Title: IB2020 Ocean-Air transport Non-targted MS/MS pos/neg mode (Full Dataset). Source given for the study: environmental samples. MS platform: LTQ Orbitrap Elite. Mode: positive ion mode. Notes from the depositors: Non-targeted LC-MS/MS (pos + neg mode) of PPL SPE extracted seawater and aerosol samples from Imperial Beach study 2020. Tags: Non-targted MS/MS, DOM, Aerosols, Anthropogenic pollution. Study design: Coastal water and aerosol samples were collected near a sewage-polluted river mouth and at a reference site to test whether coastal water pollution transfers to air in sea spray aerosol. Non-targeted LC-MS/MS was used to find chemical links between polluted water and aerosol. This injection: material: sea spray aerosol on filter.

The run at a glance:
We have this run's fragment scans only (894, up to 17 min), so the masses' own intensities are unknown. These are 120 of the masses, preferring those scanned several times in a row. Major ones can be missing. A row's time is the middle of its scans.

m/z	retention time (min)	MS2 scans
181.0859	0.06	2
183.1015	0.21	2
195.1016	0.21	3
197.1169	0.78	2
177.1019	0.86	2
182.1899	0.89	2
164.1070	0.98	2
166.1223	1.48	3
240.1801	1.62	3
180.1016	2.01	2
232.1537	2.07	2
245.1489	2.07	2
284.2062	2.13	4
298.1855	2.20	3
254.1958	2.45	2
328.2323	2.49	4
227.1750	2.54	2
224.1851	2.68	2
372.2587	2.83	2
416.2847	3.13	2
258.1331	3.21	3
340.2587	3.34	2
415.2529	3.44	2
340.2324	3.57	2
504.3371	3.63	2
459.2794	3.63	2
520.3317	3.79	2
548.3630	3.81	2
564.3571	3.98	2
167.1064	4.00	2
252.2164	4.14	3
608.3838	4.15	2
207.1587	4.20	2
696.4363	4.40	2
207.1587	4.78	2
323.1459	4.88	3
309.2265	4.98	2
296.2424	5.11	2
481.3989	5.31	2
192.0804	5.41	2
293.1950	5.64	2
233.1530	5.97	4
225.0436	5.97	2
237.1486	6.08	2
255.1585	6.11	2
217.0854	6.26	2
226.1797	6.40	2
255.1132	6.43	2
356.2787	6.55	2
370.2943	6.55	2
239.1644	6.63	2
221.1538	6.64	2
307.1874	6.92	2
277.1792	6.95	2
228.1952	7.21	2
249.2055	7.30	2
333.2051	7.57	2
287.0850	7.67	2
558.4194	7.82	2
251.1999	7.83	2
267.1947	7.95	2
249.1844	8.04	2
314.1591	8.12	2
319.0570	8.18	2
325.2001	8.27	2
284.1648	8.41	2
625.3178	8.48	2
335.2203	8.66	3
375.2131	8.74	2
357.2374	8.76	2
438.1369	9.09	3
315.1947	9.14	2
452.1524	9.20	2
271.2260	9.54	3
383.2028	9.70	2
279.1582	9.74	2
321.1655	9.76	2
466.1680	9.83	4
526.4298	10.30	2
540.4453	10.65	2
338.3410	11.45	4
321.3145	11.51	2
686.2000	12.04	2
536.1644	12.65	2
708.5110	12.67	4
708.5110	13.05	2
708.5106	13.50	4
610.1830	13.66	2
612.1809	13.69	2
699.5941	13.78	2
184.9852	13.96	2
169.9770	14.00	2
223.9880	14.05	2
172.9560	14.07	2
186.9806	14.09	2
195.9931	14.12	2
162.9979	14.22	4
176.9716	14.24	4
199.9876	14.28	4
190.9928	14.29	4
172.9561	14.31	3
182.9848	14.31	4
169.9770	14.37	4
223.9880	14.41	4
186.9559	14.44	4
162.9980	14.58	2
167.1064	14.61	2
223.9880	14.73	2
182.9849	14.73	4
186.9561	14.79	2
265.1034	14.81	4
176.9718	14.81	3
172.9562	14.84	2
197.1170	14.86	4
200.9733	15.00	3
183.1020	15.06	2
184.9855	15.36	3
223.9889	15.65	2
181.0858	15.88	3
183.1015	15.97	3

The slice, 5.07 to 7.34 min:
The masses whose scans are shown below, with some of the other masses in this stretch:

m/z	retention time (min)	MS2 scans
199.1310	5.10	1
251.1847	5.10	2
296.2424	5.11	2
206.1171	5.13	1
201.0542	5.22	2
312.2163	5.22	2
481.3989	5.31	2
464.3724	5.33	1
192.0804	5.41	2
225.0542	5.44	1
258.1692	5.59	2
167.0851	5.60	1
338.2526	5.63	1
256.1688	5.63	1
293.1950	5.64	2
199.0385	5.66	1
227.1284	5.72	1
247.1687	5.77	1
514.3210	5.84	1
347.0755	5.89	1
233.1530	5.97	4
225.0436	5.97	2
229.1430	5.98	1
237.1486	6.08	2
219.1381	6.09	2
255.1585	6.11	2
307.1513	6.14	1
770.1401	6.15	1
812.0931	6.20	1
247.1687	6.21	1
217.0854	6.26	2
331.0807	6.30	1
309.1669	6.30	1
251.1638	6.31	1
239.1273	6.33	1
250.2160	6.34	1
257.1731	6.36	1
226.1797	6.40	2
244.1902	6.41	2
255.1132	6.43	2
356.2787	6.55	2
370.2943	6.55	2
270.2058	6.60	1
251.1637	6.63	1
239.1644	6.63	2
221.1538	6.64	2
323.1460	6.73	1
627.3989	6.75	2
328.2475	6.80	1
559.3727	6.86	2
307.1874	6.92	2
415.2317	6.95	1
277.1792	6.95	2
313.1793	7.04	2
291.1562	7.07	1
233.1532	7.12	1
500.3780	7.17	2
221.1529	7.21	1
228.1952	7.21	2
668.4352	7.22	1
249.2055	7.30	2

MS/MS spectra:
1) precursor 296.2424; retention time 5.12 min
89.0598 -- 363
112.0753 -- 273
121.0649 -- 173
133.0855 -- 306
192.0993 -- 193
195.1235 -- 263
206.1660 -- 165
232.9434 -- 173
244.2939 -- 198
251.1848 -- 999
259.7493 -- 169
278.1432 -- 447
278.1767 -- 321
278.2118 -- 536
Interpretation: Precursor loses C2H7N to 251.1848. Ion formula C14H34NO5+; adduct and structure open. A better scan would help confirm this.

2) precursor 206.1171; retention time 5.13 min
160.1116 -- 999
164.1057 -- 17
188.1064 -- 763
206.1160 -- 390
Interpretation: Ion C12H16NO2+, likely [M+H]+ of C12H15NO2; structure open.

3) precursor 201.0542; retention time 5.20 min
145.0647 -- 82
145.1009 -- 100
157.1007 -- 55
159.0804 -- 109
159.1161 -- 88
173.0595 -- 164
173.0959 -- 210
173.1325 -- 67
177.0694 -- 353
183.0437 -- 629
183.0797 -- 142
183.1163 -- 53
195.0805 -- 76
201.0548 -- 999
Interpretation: Precursor loses H2O to 183.0437, CO to 173.0595. Best ion formula, uncertain: C12H9O3+.

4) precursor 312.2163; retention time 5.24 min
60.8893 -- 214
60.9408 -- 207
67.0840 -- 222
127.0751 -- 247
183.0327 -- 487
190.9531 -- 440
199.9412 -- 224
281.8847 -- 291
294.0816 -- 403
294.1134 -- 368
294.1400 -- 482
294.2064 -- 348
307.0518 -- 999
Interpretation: Precursor loses H2O to 294.2064. Best ion formula, uncertain: C17H30NO4+.

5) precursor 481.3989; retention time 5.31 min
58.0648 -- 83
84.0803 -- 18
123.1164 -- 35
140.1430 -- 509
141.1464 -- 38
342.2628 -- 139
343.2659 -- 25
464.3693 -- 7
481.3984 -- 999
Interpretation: Ion C28H53N2O4+, likely [M+H]+ of C28H52N2O4; structure open.

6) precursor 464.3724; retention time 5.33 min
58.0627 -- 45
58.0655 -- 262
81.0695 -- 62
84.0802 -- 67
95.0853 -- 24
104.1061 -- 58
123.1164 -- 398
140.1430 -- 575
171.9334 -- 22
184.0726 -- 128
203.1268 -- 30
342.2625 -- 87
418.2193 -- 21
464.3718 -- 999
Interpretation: Ion formula C28H50NO4+; adduct and structure open.

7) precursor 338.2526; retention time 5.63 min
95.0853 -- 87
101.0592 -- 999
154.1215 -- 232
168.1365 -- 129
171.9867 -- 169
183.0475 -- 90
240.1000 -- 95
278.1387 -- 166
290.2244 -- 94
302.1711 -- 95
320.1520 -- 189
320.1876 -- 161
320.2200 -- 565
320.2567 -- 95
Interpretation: Best ion formula, uncertain: C16H36NO6+. This ion alone may not settle the call.

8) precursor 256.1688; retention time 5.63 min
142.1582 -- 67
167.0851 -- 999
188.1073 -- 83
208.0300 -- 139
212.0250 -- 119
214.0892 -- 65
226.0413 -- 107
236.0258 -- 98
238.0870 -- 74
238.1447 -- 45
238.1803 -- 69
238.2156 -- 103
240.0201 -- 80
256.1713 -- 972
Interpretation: Candidate ion formulas, none certain: C17H22NO+ 0.34. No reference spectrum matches.

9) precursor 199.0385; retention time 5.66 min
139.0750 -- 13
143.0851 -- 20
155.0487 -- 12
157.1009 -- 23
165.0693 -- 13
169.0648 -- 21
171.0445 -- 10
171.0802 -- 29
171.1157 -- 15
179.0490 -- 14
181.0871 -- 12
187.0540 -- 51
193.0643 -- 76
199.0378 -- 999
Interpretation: Precursor loses CO to 171.0445, CO2 to 155.0487. No formula scored well. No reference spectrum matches.

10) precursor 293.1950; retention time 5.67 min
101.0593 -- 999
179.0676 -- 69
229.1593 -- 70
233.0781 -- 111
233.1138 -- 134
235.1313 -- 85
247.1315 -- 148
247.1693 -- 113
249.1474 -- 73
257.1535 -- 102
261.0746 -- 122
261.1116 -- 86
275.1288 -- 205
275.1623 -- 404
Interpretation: Ion formula C14H29O6+; adduct and structure open.

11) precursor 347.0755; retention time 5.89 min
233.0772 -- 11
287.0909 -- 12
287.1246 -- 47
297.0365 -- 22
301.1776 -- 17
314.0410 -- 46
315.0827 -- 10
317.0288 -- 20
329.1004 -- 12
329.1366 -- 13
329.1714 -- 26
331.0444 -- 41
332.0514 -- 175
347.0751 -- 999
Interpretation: Ion C17H15O8+, likely [M+H]+ of C17H14O8; structure open.

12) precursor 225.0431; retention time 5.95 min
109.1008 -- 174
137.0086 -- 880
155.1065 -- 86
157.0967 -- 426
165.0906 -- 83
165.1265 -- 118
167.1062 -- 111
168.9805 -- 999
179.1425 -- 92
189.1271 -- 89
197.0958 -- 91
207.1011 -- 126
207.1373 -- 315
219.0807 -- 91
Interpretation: Precursor loses C4H8 to 168.9805. No formula scored well. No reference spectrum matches.

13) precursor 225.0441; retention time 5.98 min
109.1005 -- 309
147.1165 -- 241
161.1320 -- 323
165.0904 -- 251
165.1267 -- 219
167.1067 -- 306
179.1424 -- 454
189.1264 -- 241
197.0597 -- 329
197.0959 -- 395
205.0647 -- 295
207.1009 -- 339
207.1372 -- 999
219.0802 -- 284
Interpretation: No formula scored well. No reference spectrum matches.

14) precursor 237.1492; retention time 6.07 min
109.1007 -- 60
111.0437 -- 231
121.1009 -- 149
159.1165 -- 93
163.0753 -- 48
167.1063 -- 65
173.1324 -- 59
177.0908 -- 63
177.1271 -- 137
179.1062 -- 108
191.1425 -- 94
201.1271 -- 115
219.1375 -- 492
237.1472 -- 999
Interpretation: Precursor loses H2O to 219.1375, 2 H2O to 201.1271, C2H4O2 to 177.1271, CH2O2 + H2O to 173.1324. Small ions: 167.1063 C10H15O2+, 159.1165 C12H15+, 121.1009 C9H13+, 111.0437 C6H7O2+, 109.1007 C8H13+. No formula scored well. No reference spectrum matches.

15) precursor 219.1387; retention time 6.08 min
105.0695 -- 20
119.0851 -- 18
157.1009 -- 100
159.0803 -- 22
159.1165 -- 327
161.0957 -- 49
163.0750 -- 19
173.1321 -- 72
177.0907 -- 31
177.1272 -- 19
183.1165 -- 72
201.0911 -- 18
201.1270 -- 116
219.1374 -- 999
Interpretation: Precursor loses H2O to 201.1270, 2 H2O to 183.1165, CH2O2 to 173.1321, C2H4O2 to 159.1165. Small ions: 173.1321 C13H17+, 159.1165 C12H15+, 157.1009 C12H13+, 119.0851 C9H11+, 105.0695 C8H9+. No formula scored well. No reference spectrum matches.

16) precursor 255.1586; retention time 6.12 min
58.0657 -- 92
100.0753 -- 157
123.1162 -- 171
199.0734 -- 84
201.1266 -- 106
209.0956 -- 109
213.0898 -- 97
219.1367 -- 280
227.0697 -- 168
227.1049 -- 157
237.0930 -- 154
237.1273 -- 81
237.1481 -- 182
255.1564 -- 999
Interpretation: Precursor loses H2O to 237.1481, 2 H2O to 219.1367, 3 H2O to 201.1266, C5H8O4 to 123.1162. Ion formula C14H23O4+; adduct and structure open. A better scan would help confirm this.

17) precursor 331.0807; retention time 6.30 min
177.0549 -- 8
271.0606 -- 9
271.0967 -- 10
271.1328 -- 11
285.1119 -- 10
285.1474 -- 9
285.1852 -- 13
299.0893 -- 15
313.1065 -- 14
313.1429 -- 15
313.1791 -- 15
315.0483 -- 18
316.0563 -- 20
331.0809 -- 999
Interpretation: Precursor loses C2H4O2 to 271.0606. Best ion formula, uncertain: C17H15O7+.

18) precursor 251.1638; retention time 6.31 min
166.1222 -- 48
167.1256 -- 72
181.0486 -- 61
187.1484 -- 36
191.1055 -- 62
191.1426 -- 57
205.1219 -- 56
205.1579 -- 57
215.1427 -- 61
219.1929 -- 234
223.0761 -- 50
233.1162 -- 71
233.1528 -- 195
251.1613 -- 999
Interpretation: Precursor loses H2O to 233.1528, 2 H2O to 215.1427, CH2O2 to 205.1579, C2H4O2 to 191.1426. No formula scored well. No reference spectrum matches.

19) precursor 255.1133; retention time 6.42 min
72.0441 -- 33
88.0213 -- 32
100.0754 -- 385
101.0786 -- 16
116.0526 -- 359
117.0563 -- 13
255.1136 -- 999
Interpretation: [M+Na]+ of C10H20N2O2S; best candidate, uncertain: diethylcarbamothioyl N,N-diethylcarbamate, CCN(CC)C(=O)OC(=S)N(CC)CC.

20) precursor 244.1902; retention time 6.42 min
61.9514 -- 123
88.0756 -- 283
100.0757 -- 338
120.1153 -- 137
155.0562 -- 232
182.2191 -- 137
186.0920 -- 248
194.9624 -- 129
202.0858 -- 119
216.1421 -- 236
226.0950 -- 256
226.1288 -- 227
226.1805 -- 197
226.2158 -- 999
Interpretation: Precursor loses H2O to 226.1805. Best ion formula, uncertain: C13H26NO3+.

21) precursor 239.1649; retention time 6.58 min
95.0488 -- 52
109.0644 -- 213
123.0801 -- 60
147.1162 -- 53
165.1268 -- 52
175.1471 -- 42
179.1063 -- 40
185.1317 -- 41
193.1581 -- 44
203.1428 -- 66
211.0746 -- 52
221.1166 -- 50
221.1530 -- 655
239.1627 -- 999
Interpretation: Precursor loses H2O to 221.1530, 2 H2O to 203.1428. Small ions: 165.1268 C11H17O+, 147.1162 C11H15+, 123.0801 C8H11O+, 109.0644 C7H9O+, 95.0488 C6H7O+. No formula scored well. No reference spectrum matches.

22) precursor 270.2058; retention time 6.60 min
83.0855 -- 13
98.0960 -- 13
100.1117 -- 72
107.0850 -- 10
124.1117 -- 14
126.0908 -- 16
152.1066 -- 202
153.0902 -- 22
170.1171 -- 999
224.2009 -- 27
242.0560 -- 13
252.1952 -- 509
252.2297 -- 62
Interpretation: Ion C15H28NO3+, likely [M+H]+ of C15H27NO3; structure open.

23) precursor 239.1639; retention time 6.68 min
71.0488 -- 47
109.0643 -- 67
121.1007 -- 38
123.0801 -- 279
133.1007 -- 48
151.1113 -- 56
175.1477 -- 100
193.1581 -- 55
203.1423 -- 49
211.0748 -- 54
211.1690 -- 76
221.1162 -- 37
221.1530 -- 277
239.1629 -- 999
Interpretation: Level 3: related to the [M+H-H2O]+ ion of 5-hydroxyculmorin, CC1(C)C(O)CCC2(C)C3C(O)CC2(C)C(O)C31, with +O -CH2 (+1.9793 Da). (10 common, 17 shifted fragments) Ion formula C14H23O3+. The formula is firmer than the structure.

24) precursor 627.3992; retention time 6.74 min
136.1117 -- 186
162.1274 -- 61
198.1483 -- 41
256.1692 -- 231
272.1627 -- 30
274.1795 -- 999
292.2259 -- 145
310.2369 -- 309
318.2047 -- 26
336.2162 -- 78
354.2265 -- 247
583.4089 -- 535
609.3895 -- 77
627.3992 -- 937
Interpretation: Precursor loses CO2 to 583.4089. Ion C36H55N2O7+, likely [M+H]+ of C36H54N2O7; structure open.

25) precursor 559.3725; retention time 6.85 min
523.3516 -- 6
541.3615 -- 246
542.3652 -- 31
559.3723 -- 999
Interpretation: Precursor loses H2O to 541.3615. Best ion formula, uncertain: C32H51N2O6+.
Chance of each structure for C32H50N2O6 [M+H]+: 12% CC1CC(C)CC(C)C(O)C(C#N)=CC=CCC(C2CCCC2C(=O)N2CCOCC2)OC(=O)CC(O)C(C)C1; 4% CC1(C)CC(C(CC(=O)O)NC(=O)CON=C2C=C3CCC4C(CCC5(C)C4CCC5(C)O)C3(C)CC2)CCO1; 84% none of these

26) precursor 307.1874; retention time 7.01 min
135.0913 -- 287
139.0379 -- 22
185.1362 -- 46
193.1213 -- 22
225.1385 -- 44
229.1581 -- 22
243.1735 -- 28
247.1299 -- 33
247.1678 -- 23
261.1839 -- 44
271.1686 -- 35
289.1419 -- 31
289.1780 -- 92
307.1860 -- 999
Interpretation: Best ion formula, uncertain: C16H28NaO4+. A better scan would help confirm this.

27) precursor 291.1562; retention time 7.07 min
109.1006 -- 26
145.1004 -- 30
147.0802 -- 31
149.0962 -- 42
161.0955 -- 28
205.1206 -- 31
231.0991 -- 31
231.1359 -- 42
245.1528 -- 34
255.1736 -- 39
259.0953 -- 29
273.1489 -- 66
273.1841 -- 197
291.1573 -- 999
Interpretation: Precursor loses C2H4O2 to 231.1359. Ion formula C15H24NaO4+; adduct and structure open. This ion alone may not settle the call.

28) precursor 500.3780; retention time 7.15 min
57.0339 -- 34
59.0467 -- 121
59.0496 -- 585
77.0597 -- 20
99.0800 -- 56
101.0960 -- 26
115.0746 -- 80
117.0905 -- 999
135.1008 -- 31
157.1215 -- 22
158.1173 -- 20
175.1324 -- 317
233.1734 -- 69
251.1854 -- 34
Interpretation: Likely PPG (8), CC(O)COC(C)COC(C)COC(C)COC(C)COC(C)COC(C)COC(C)CO (C24H50O9, [M+NH4]+). Class: Organooxygen compounds.
Chance of each structure for C24H50O9 [M+NH4]+: 85% PPG (8), CC(O)COC(C)COC(C)COC(C)COC(C)COC(C)COC(C)COC(C)CO; 15% none of these

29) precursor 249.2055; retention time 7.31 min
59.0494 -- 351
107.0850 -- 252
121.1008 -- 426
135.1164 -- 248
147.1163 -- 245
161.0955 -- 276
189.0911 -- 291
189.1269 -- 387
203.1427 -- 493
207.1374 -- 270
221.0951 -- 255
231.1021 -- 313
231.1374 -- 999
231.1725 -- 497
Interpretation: Best ion formula, uncertain: C13H29O4+. This spectrum alone may not be enough to confirm it.

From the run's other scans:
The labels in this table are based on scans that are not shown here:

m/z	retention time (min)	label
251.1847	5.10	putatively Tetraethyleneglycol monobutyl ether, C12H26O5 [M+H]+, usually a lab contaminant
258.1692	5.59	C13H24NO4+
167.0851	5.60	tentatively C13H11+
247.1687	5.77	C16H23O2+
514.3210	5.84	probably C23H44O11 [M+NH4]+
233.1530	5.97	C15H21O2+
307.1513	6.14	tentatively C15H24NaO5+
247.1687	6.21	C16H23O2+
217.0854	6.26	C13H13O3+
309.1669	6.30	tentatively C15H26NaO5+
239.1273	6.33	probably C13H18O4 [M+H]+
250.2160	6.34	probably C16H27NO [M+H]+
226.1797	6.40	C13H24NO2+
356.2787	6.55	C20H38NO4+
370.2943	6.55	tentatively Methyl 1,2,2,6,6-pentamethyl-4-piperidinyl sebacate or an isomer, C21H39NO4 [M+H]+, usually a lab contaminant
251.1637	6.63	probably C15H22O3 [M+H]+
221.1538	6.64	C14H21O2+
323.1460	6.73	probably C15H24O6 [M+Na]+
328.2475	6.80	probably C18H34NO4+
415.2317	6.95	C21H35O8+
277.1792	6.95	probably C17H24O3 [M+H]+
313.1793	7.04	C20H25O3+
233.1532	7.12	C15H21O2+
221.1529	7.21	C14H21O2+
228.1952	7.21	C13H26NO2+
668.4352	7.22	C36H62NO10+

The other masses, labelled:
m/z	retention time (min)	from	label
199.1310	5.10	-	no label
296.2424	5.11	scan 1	probably C14H34NO5+
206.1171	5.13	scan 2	probably C12H15NO2 [M+H]+
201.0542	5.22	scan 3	tentatively C12H9O3+
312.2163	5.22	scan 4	tentatively C17H30NO4+
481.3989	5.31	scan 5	probably C28H52N2O4 [M+H]+
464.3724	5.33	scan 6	C28H50NO4+
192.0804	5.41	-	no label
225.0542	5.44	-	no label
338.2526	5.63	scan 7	tentatively C16H36NO6+
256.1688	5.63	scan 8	no label
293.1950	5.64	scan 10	probably C14H29O6+
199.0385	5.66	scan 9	no label
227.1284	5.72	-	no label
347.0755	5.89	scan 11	probably C17H14O8 [M+H]+
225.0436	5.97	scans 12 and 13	no label
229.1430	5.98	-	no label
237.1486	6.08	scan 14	no label
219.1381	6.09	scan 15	no label
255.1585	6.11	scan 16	probably C14H23O4+
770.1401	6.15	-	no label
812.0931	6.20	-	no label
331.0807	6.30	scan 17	tentatively C17H15O7+
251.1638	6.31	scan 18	no label
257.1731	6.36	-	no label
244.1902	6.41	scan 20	tentatively C13H26NO3+
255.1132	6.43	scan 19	tentatively diethylcarbamothioyl N,N-diethylcarbamate, C10H20N2O2S [M+Na]+
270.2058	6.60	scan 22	probably C15H27NO3 [M+H]+
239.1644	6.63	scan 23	C14H23O3+
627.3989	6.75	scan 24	probably C36H54N2O7 [M+H]+
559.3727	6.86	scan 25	tentatively C32H51N2O6+
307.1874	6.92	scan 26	tentatively C16H28NaO4+
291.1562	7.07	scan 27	probably C15H24NaO4+
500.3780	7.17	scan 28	likely PPG (8), C24H50O9 [M+NH4]+, usually a lab contaminant
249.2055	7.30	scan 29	tentatively C13H29O4+